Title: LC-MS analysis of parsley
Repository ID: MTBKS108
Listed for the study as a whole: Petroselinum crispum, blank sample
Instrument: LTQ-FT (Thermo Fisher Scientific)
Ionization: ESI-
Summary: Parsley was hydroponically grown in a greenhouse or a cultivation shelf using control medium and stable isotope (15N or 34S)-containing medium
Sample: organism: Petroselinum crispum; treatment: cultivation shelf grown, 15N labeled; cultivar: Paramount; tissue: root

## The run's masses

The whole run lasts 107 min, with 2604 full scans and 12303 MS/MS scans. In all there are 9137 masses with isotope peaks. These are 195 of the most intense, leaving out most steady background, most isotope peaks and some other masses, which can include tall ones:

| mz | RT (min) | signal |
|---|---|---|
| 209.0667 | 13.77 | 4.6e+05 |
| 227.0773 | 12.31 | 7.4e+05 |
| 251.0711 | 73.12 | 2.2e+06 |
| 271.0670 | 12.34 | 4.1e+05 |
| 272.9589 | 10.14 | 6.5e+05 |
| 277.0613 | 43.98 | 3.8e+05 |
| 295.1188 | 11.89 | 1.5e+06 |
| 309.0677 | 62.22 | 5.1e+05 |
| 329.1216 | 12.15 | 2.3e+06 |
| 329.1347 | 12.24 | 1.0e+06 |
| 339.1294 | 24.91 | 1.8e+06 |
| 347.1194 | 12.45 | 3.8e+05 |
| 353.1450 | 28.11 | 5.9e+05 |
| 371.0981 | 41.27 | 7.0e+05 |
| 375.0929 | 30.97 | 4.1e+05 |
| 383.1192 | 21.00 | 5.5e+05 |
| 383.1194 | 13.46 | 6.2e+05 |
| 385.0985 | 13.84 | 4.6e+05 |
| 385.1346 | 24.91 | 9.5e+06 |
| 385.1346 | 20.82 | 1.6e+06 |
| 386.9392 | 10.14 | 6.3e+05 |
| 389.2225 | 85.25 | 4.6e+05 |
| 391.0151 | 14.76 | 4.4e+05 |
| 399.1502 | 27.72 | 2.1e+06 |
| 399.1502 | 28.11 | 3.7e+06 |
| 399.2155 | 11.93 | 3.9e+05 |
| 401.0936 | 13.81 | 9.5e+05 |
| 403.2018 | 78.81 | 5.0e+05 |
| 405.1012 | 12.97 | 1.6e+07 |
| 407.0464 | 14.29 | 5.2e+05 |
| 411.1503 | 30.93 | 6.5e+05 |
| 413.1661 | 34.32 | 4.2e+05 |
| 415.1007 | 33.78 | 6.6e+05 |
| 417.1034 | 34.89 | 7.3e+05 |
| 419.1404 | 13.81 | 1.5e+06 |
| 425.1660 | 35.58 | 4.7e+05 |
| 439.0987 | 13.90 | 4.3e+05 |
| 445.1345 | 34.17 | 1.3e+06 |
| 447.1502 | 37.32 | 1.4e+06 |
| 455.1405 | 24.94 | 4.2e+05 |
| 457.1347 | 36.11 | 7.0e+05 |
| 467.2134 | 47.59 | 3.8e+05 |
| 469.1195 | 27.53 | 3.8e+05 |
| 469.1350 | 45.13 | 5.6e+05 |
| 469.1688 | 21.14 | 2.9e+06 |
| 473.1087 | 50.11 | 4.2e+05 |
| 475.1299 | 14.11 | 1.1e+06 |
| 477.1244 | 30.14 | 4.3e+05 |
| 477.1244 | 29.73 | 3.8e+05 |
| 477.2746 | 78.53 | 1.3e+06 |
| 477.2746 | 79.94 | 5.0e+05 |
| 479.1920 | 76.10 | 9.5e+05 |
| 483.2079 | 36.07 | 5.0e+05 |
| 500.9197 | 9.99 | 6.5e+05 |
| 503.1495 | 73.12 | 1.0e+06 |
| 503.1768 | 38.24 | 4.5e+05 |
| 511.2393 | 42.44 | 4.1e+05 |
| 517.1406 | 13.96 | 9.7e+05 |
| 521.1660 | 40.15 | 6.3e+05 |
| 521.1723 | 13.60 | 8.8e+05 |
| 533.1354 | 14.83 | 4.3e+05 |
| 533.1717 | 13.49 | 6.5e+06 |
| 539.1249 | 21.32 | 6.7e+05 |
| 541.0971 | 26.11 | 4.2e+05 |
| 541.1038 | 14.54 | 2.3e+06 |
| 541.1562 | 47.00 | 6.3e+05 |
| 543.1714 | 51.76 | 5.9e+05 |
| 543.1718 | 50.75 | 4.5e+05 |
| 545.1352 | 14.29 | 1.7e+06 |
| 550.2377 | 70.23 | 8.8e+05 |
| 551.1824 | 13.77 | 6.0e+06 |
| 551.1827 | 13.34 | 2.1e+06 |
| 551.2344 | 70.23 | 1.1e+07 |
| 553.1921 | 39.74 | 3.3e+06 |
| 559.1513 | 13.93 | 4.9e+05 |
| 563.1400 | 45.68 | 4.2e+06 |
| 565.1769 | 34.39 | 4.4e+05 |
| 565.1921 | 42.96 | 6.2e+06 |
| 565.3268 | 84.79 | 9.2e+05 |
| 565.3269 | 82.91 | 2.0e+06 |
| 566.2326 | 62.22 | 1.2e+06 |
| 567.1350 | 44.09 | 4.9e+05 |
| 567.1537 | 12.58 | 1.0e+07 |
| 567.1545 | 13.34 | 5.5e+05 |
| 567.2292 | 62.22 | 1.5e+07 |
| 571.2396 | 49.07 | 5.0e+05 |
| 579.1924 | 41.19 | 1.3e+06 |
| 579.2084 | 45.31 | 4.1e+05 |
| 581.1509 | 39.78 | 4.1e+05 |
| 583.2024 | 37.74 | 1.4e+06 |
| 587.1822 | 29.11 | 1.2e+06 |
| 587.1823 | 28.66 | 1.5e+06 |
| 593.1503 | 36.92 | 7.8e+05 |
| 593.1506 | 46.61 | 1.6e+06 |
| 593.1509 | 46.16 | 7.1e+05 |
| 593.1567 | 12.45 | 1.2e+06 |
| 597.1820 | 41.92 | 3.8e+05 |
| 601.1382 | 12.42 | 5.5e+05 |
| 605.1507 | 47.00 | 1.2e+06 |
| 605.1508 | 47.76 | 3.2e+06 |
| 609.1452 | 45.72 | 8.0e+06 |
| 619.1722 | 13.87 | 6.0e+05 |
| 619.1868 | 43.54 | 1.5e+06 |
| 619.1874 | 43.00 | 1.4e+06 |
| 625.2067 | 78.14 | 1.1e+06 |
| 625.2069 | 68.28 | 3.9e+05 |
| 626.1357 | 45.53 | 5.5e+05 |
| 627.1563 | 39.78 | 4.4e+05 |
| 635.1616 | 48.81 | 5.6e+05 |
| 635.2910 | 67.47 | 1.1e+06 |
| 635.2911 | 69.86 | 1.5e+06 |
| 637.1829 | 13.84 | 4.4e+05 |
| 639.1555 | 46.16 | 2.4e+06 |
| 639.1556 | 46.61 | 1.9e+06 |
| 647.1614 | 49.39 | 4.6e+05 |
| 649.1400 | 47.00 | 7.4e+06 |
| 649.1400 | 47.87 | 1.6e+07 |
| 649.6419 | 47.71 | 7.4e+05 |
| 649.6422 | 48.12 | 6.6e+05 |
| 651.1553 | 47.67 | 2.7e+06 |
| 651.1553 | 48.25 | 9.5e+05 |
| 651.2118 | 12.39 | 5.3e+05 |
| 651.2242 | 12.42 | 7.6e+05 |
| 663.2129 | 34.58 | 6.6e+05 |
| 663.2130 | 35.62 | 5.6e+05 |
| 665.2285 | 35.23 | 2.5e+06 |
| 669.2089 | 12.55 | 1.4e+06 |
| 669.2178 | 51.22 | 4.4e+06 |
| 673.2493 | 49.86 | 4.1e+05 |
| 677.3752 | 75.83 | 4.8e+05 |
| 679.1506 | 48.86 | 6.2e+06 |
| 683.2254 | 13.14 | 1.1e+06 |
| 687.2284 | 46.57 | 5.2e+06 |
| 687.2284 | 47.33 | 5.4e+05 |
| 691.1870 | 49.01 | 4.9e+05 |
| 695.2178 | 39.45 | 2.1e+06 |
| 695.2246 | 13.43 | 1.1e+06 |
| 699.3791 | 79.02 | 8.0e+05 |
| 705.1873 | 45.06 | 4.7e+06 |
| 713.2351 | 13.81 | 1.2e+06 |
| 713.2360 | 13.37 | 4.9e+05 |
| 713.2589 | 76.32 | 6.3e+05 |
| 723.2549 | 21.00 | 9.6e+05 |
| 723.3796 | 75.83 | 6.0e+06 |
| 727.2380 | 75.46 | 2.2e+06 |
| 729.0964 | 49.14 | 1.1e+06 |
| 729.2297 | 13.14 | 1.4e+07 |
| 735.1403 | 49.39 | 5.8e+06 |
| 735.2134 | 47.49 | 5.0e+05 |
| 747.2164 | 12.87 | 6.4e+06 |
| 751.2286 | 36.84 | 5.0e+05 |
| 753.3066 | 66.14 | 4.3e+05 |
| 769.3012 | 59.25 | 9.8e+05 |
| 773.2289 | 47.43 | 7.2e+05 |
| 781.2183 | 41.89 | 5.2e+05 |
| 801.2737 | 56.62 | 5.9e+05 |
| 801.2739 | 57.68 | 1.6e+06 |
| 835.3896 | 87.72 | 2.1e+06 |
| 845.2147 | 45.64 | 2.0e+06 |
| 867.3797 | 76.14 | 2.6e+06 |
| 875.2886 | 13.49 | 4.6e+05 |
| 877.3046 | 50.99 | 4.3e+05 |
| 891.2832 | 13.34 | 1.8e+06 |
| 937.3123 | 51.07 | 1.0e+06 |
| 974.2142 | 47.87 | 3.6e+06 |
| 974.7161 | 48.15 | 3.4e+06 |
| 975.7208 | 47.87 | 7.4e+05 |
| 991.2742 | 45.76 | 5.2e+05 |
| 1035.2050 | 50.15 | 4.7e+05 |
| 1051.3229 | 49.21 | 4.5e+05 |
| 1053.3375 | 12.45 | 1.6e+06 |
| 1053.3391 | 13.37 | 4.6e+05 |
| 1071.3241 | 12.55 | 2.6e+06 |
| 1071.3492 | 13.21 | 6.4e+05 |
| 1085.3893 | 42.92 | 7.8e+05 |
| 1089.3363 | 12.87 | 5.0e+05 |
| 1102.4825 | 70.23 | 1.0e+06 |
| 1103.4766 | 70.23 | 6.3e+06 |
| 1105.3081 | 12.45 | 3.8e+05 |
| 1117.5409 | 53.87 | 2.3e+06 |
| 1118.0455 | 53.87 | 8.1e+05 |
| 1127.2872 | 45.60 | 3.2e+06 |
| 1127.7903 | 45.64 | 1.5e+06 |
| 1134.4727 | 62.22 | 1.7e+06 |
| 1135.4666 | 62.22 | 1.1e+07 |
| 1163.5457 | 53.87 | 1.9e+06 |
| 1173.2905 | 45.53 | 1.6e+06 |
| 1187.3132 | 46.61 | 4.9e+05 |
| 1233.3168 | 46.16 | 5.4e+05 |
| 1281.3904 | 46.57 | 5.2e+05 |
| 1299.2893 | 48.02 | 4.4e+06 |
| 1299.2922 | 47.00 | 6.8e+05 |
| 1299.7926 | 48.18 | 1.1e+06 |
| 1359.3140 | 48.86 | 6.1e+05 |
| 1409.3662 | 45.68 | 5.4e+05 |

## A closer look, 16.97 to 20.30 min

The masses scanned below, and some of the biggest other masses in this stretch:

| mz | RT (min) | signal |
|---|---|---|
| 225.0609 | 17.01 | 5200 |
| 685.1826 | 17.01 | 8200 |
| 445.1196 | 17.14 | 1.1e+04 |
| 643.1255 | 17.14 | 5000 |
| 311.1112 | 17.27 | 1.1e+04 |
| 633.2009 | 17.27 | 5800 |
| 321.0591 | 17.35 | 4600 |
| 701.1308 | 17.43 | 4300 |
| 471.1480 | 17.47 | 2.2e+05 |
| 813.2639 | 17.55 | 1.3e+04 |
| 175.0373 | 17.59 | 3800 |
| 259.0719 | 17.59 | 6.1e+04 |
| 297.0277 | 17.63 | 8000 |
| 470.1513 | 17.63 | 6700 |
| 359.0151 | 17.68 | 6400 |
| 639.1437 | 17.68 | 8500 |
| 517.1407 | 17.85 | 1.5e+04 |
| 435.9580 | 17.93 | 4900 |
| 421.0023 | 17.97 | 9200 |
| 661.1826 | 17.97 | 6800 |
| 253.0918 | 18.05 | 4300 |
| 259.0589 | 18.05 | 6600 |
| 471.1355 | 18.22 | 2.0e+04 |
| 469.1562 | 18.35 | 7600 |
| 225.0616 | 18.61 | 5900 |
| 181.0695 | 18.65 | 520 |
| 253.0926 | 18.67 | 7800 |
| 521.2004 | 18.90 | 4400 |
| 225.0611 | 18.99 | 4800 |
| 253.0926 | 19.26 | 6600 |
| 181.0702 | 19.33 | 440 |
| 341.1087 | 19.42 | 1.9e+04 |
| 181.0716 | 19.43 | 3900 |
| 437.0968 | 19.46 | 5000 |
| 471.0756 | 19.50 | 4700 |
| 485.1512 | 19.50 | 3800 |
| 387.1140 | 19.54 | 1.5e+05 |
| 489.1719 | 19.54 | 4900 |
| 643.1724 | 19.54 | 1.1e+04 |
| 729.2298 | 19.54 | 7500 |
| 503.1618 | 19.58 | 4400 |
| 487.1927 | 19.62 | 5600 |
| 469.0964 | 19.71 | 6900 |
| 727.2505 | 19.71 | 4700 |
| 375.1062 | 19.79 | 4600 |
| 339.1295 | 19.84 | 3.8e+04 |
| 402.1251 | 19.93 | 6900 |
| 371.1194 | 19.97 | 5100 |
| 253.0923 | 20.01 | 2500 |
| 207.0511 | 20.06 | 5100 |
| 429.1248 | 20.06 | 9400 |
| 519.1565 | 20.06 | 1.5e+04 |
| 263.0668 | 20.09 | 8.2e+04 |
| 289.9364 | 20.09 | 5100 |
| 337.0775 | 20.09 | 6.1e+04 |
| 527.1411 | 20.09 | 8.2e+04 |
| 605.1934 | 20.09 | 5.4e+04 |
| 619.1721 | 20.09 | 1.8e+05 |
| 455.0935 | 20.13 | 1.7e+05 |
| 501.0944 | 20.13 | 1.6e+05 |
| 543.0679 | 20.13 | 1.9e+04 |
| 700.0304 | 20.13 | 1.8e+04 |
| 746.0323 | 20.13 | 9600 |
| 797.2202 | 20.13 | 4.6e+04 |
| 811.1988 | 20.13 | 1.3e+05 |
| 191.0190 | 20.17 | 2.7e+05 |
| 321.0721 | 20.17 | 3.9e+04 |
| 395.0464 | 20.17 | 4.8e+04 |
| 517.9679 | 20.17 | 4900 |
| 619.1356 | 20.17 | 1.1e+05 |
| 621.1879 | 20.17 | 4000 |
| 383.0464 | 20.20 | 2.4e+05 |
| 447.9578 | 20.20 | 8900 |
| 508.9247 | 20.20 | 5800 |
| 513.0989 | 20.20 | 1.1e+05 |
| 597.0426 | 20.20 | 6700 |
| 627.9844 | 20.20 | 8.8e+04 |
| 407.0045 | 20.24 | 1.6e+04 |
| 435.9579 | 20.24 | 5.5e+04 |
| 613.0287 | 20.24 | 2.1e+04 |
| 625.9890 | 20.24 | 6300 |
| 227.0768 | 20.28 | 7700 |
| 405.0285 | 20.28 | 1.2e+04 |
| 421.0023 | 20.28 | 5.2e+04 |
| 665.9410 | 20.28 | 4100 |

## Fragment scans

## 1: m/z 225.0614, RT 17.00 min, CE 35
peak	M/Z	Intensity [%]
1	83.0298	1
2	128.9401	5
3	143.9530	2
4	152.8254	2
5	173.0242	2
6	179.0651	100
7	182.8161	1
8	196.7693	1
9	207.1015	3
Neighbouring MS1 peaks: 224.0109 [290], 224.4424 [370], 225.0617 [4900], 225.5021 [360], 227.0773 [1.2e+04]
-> The ion is C7H13O8-. This scan alone may not settle the call. Some main peaks are unassigned, so the spectrum may be mixed.

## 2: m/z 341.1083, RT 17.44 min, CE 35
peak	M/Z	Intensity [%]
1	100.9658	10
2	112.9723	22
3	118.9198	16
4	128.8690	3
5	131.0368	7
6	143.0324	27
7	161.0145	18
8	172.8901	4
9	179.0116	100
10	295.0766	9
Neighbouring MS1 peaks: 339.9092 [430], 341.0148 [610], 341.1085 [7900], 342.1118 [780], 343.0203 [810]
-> Tentative composition C12H21O11-. This scan alone may not settle the call. Some main peaks are unassigned, so the spectrum may be mixed.

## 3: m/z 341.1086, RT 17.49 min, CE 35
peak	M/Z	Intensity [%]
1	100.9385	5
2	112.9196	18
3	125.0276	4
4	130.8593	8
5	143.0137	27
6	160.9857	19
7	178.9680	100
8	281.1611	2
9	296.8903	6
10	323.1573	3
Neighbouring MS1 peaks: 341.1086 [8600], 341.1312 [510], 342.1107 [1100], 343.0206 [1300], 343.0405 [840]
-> Tentative composition C12H21O11-. This scan alone may not settle the call. Some main peaks are unassigned, so the spectrum may be mixed.

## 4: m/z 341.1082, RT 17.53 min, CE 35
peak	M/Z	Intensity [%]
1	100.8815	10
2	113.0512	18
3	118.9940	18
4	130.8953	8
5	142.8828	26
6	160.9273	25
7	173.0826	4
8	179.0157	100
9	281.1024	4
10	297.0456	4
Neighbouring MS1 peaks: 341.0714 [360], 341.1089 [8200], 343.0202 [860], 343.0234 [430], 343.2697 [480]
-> Tentative composition C12H21O11-. Another ion of the same compound would help confirm this. Some main peaks are unassigned, so the spectrum may be mixed.

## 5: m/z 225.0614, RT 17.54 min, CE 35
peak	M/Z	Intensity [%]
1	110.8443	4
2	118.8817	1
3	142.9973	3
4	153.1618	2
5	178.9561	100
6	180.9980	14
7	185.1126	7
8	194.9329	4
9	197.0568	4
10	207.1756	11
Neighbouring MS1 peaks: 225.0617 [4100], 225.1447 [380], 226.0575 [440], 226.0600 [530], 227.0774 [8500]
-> The ion is C7H13O8-. This scan alone may not settle the call. Some main peaks are unassigned, so the spectrum may be mixed.

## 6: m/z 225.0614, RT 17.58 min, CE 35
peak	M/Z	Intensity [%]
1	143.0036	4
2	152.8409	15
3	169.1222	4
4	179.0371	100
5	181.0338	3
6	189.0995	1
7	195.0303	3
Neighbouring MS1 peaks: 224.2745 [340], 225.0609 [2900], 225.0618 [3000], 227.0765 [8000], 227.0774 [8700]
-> The ion is C7H13O8-. This scan alone may not settle the call. Some main peaks are unassigned, so the spectrum may be mixed. The spectrum may be mixed.

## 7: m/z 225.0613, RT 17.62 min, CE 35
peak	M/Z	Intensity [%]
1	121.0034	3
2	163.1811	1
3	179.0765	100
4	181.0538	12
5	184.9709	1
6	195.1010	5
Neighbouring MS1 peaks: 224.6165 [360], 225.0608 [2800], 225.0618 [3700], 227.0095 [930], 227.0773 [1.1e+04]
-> The ion is C7H13O8-. This scan alone may not settle the call. Some main peaks are unassigned, so the spectrum may be mixed.

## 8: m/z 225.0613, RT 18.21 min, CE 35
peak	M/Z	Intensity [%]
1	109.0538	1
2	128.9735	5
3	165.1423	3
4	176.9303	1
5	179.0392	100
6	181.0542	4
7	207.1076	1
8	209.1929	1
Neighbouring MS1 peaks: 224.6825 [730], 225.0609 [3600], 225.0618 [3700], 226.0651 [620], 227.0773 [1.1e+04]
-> Tentative composition C7H13O8-. Another ion of the same compound would help confirm this. Some main peaks are unassigned, so the spectrum may be mixed. The spectrum may be mixed.

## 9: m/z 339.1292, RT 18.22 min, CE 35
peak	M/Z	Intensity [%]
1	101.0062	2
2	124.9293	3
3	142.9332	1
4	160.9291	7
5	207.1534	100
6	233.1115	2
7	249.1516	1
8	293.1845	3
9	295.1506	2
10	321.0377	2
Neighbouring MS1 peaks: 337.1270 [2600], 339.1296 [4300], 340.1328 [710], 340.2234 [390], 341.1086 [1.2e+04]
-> Ranked ion formulas (unconfirmed): C17H24ClN2OS- 0.14. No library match.

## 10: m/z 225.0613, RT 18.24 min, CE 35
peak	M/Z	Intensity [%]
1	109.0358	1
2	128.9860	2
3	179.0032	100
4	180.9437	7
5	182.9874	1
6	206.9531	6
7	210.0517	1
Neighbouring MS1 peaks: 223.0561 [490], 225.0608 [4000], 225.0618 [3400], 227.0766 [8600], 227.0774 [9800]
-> Tentative composition C7H13O8-. This scan alone may not settle the call. Some main peaks are unassigned, so the spectrum may be mixed.

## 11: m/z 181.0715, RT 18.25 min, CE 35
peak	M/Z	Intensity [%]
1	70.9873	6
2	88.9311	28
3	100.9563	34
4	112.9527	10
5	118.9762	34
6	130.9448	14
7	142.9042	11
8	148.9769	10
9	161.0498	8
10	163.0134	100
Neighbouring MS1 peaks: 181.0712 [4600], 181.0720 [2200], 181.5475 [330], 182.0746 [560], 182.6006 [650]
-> Tentative composition C6H13O6-. This scan alone may not settle the call. Some main peaks are unassigned, so the spectrum may be mixed.

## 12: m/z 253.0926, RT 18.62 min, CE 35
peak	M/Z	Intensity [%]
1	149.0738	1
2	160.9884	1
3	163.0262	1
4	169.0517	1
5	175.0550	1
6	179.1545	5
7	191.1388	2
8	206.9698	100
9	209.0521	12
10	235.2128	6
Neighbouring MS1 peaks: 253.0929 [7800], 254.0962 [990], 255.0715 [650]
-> Tentative composition C9H17O8-. This scan alone may not settle the call. Some main peaks are unassigned, so the spectrum may be mixed.

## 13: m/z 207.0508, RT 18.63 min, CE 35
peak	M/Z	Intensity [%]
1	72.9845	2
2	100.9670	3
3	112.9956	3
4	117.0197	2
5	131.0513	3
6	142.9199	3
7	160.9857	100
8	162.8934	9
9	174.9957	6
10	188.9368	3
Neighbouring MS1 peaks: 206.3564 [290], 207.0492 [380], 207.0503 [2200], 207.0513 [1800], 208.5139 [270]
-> The ion is C7H11O7-. This scan alone may not settle the call. Some main peaks are unassigned, so the spectrum may be mixed. The spectrum may be mixed.

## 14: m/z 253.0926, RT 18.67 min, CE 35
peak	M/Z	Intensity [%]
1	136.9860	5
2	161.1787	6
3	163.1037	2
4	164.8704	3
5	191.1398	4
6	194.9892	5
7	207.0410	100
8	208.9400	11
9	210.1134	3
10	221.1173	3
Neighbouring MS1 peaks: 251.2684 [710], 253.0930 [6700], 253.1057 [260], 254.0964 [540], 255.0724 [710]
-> Tentative composition C9H17O8-. This scan alone may not settle the call. Some main peaks are unassigned, so the spectrum may be mixed.

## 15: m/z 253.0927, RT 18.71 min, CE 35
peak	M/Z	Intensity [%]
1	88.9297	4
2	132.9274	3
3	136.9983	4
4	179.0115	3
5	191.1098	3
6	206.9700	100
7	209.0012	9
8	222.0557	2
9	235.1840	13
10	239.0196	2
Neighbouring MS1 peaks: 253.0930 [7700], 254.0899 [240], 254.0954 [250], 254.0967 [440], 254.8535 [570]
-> Tentative composition C9H17O8-. This scan alone may not settle the call. Some main peaks are unassigned, so the spectrum may be mixed.

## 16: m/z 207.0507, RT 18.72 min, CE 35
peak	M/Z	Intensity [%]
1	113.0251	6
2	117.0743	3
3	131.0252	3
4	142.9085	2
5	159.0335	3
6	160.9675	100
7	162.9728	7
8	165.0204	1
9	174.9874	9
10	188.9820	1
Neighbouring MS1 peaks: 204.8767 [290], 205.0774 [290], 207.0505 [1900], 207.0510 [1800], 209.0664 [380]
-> The ion is C7H11O7-. This scan alone may not settle the call. Some main peaks are unassigned, so the spectrum may be mixed.

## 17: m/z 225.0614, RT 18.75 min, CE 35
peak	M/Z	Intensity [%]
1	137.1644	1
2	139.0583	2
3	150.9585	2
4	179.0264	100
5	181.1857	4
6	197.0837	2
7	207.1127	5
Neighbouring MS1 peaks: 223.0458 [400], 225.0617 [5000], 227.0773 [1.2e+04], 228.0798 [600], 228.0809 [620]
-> Tentative composition C7H13O8-. Some main peaks are unassigned, so the spectrum may be mixed.

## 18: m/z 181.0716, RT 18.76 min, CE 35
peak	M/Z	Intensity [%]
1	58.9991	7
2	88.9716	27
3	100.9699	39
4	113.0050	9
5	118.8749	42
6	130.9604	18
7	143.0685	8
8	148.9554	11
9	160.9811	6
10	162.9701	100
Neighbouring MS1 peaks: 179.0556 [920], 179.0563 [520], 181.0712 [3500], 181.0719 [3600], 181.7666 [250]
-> Tentative composition C6H13O6-. Some main peaks are unassigned, so the spectrum may be mixed. The spectrum may be mixed.

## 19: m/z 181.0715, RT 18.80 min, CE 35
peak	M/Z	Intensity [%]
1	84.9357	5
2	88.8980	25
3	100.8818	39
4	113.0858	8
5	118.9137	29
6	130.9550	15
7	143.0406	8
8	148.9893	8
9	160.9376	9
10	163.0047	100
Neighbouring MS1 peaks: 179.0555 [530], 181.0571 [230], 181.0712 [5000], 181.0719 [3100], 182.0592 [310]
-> Tentative composition C6H13O6-. This scan alone may not settle the call. Some main peaks are unassigned, so the spectrum may be mixed.

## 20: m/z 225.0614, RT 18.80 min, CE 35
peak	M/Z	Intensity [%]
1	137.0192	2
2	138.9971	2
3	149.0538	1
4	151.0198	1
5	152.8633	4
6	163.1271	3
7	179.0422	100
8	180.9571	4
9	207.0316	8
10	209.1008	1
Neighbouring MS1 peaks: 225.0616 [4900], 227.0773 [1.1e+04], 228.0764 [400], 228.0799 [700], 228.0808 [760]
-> Tentative composition C7H13O8-. This scan alone may not settle the call. Some main peaks are unassigned, so the spectrum may be mixed.

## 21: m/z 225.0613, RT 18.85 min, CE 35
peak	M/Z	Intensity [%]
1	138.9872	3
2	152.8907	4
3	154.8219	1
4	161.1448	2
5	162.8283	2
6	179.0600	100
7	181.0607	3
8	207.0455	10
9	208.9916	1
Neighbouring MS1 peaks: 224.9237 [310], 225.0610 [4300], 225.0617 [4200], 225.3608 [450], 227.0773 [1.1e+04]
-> Tentative composition C7H13O8-. Some main peaks are unassigned, so the spectrum may be mixed. The spectrum may be mixed.

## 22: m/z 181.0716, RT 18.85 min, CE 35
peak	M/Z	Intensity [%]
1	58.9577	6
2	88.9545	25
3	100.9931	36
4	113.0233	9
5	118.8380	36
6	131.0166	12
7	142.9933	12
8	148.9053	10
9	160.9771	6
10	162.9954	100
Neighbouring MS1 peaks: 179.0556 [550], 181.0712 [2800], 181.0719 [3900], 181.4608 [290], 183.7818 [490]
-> Tentative composition C6H13O6-. Some main peaks are unassigned, so the spectrum may be mixed.

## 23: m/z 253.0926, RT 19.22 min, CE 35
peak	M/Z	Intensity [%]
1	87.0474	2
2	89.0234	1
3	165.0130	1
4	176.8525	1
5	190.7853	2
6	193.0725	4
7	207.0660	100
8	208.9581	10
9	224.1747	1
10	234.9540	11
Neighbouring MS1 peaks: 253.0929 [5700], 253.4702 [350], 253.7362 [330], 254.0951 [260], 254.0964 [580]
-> Tentative composition C9H17O8-. Some main peaks are unassigned, so the spectrum may be mixed.

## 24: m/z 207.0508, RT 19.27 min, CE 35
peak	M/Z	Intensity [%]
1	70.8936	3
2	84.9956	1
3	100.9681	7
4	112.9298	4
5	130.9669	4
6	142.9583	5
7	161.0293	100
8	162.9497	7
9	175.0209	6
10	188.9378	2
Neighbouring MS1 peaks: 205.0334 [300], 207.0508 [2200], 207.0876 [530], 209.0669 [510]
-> Tentative composition C7H11O7-. This scan alone may not settle the call. Some main peaks are unassigned, so the spectrum may be mixed.

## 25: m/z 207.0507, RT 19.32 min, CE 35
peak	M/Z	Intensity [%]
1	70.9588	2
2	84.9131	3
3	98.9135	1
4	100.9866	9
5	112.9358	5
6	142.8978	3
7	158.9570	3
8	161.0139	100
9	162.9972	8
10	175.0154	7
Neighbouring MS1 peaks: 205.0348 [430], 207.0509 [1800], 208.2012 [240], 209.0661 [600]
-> Tentative composition C7H11O7-. This scan alone may not settle the call. Some main peaks are unassigned, so the spectrum may be mixed.

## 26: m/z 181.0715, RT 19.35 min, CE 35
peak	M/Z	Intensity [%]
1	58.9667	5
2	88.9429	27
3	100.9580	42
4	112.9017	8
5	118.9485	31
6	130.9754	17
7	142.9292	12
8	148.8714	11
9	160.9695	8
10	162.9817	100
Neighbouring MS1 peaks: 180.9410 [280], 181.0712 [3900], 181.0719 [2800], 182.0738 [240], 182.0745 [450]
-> Tentative composition C6H13O6-. This scan alone may not settle the call. Some main peaks are unassigned, so the spectrum may be mixed.

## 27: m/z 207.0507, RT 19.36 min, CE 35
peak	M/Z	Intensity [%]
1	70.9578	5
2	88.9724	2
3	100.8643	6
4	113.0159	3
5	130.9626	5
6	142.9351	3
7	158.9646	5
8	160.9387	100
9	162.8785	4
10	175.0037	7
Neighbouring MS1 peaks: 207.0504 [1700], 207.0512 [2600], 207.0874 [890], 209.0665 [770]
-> Tentative composition C7H11O7-. This scan alone may not settle the call. Some main peaks are unassigned, so the spectrum may be mixed.

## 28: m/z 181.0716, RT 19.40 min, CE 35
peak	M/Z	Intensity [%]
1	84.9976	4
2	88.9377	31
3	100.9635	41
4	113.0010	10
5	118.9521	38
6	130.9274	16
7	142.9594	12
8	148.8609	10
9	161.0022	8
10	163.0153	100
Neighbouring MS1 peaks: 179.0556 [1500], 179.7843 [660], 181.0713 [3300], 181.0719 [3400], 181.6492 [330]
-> Tentative composition C6H13O6-. Some main peaks are unassigned, so the spectrum may be mixed. The spectrum may be mixed.

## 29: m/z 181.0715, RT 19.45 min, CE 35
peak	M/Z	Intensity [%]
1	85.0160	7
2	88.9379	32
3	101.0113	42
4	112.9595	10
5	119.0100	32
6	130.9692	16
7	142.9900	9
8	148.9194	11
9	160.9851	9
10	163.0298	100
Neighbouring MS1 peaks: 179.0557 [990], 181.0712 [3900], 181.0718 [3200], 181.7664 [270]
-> Tentative composition C6H13O6-. Some main peaks are unassigned, so the spectrum may be mixed.

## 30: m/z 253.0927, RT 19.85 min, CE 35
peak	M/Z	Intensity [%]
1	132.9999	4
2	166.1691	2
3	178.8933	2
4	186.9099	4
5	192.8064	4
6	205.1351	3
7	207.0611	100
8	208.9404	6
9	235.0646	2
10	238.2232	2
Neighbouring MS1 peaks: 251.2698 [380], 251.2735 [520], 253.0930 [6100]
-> The ion is C9H17O8-. This scan alone may not settle the call. Some main peaks are unassigned, so the spectrum may be mixed.

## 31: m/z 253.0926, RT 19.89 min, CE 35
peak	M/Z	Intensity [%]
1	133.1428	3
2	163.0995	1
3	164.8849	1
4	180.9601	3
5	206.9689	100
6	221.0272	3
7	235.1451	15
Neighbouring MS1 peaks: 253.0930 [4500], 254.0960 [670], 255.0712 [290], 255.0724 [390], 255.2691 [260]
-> The ion is C9H17O8-. This scan alone may not settle the call. Some main peaks are unassigned, so the spectrum may be mixed.

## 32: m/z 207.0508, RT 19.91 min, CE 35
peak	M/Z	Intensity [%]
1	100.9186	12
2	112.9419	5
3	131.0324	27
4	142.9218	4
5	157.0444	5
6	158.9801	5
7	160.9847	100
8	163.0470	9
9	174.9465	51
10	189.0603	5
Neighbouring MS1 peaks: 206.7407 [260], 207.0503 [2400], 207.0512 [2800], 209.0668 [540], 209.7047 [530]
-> Tentative composition C7H11O7-. Another ion of the same compound would help confirm this. Some main peaks are unassigned, so the spectrum may be mixed.

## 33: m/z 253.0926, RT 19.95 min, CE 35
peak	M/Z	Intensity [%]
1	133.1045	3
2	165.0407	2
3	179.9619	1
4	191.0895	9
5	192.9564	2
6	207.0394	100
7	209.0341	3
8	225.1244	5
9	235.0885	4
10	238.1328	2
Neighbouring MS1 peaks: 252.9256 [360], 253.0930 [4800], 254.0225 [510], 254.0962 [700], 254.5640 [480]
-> The ion is C9H17O8-. This scan alone may not settle the call. Some main peaks are unassigned, so the spectrum may be mixed.

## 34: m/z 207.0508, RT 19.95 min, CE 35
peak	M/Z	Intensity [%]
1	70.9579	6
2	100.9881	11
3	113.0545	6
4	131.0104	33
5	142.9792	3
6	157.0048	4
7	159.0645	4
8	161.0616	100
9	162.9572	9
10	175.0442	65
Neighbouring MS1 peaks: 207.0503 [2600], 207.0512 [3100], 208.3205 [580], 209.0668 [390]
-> Tentative composition C7H11O7-. Another ion of the same compound would help confirm this. Some main peaks are unassigned, so the spectrum may be mixed.

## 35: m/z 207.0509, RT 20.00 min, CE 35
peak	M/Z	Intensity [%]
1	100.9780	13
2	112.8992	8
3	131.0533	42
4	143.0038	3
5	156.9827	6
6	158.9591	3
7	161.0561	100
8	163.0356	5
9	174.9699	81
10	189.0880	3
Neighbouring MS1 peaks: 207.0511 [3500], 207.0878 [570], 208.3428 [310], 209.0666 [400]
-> Tentative composition C7H11O7-. Some main peaks are unassigned, so the spectrum may be mixed.

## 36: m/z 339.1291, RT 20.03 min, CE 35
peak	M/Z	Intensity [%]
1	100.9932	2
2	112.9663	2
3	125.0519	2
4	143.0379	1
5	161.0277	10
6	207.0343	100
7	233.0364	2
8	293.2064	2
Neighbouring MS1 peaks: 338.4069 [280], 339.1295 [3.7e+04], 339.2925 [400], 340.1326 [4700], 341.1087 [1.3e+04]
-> Ranked ion formulas (unconfirmed): C18H19N4OS- 0.09. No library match.

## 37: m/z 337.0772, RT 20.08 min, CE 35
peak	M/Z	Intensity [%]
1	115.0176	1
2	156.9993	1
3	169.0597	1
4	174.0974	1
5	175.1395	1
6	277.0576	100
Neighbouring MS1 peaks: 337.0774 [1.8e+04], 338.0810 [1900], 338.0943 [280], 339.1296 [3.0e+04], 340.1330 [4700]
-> The ion is C12H17O11-.
Peak assignments:
m/z 277.0576 C10H13O9- loss of C2H4O2

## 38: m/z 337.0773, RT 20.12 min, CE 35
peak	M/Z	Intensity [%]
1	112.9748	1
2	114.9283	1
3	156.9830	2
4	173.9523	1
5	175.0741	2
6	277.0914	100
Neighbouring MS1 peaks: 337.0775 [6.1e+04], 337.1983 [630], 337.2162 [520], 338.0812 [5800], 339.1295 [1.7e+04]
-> The ion is C12H17O11-. This scan alone may not settle the call.

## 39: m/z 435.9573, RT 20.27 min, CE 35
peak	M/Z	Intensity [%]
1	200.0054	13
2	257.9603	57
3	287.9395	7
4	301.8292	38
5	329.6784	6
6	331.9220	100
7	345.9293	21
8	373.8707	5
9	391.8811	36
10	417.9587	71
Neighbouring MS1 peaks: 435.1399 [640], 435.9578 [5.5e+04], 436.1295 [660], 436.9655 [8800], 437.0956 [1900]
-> Likely inorganic or metal-containing ion.

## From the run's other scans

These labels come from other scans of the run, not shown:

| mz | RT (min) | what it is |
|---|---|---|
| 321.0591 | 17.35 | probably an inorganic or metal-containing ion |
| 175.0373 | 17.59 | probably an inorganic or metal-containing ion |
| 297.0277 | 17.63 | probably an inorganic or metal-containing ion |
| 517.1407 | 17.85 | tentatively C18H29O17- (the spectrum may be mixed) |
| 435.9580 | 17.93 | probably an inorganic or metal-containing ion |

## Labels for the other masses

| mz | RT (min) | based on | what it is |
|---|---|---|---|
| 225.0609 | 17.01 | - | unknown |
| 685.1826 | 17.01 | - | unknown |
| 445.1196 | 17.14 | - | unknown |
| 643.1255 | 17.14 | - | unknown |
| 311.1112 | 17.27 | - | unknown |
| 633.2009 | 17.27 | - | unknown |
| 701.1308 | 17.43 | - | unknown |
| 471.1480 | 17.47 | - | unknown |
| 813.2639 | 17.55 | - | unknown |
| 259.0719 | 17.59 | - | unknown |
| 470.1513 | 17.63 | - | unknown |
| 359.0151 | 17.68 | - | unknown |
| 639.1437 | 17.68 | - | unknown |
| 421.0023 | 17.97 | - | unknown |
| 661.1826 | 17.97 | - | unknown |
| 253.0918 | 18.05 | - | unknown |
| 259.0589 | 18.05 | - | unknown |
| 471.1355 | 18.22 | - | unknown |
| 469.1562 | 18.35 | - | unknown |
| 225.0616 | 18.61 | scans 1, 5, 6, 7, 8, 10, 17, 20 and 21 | probably C7H13O8- (the spectrum may be mixed) |
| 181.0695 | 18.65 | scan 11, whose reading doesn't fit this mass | unknown |
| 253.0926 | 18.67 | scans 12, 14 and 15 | tentatively C9H17O8- (the spectrum may be mixed) |
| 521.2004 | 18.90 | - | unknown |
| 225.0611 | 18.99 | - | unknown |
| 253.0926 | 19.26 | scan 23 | tentatively C9H17O8- (the spectrum may be mixed) |
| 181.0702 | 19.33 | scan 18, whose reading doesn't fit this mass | unknown |
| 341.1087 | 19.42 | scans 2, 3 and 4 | tentatively C12H21O11- (the spectrum may be mixed) |
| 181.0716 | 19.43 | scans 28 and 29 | tentatively C6H13O6- (the spectrum may be mixed) |
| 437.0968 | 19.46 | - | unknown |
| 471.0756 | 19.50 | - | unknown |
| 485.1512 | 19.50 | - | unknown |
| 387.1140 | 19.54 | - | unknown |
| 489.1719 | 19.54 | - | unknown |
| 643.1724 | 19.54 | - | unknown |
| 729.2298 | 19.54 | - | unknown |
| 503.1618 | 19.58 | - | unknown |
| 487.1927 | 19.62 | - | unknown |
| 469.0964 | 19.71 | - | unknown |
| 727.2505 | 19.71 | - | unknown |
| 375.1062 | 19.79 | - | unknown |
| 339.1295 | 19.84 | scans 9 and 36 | unknown |
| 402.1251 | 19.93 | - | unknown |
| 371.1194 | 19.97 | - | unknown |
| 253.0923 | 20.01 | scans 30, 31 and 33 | probably C9H17O8- (the spectrum may be mixed) |
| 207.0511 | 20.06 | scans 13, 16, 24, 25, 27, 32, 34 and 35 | probably C7H11O7- (the spectrum may be mixed) |
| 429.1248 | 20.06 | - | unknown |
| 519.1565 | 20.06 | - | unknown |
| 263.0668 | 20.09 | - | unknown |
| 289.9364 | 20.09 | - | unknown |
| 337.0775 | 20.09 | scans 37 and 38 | C12H17O11- |
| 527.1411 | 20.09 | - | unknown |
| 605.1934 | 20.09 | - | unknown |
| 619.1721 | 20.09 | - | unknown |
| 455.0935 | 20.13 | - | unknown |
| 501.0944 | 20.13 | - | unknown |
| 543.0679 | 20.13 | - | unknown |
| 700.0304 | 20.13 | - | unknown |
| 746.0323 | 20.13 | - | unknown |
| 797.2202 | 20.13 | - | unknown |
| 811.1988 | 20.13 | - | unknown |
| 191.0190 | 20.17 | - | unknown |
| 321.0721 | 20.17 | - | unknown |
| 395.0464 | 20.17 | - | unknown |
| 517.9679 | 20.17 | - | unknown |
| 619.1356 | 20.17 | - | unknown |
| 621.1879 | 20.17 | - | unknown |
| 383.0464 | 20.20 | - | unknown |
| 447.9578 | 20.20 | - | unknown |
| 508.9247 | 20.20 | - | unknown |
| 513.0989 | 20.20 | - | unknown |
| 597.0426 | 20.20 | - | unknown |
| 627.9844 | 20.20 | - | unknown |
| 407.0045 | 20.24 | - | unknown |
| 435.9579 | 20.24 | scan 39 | probably an inorganic or metal-containing ion |
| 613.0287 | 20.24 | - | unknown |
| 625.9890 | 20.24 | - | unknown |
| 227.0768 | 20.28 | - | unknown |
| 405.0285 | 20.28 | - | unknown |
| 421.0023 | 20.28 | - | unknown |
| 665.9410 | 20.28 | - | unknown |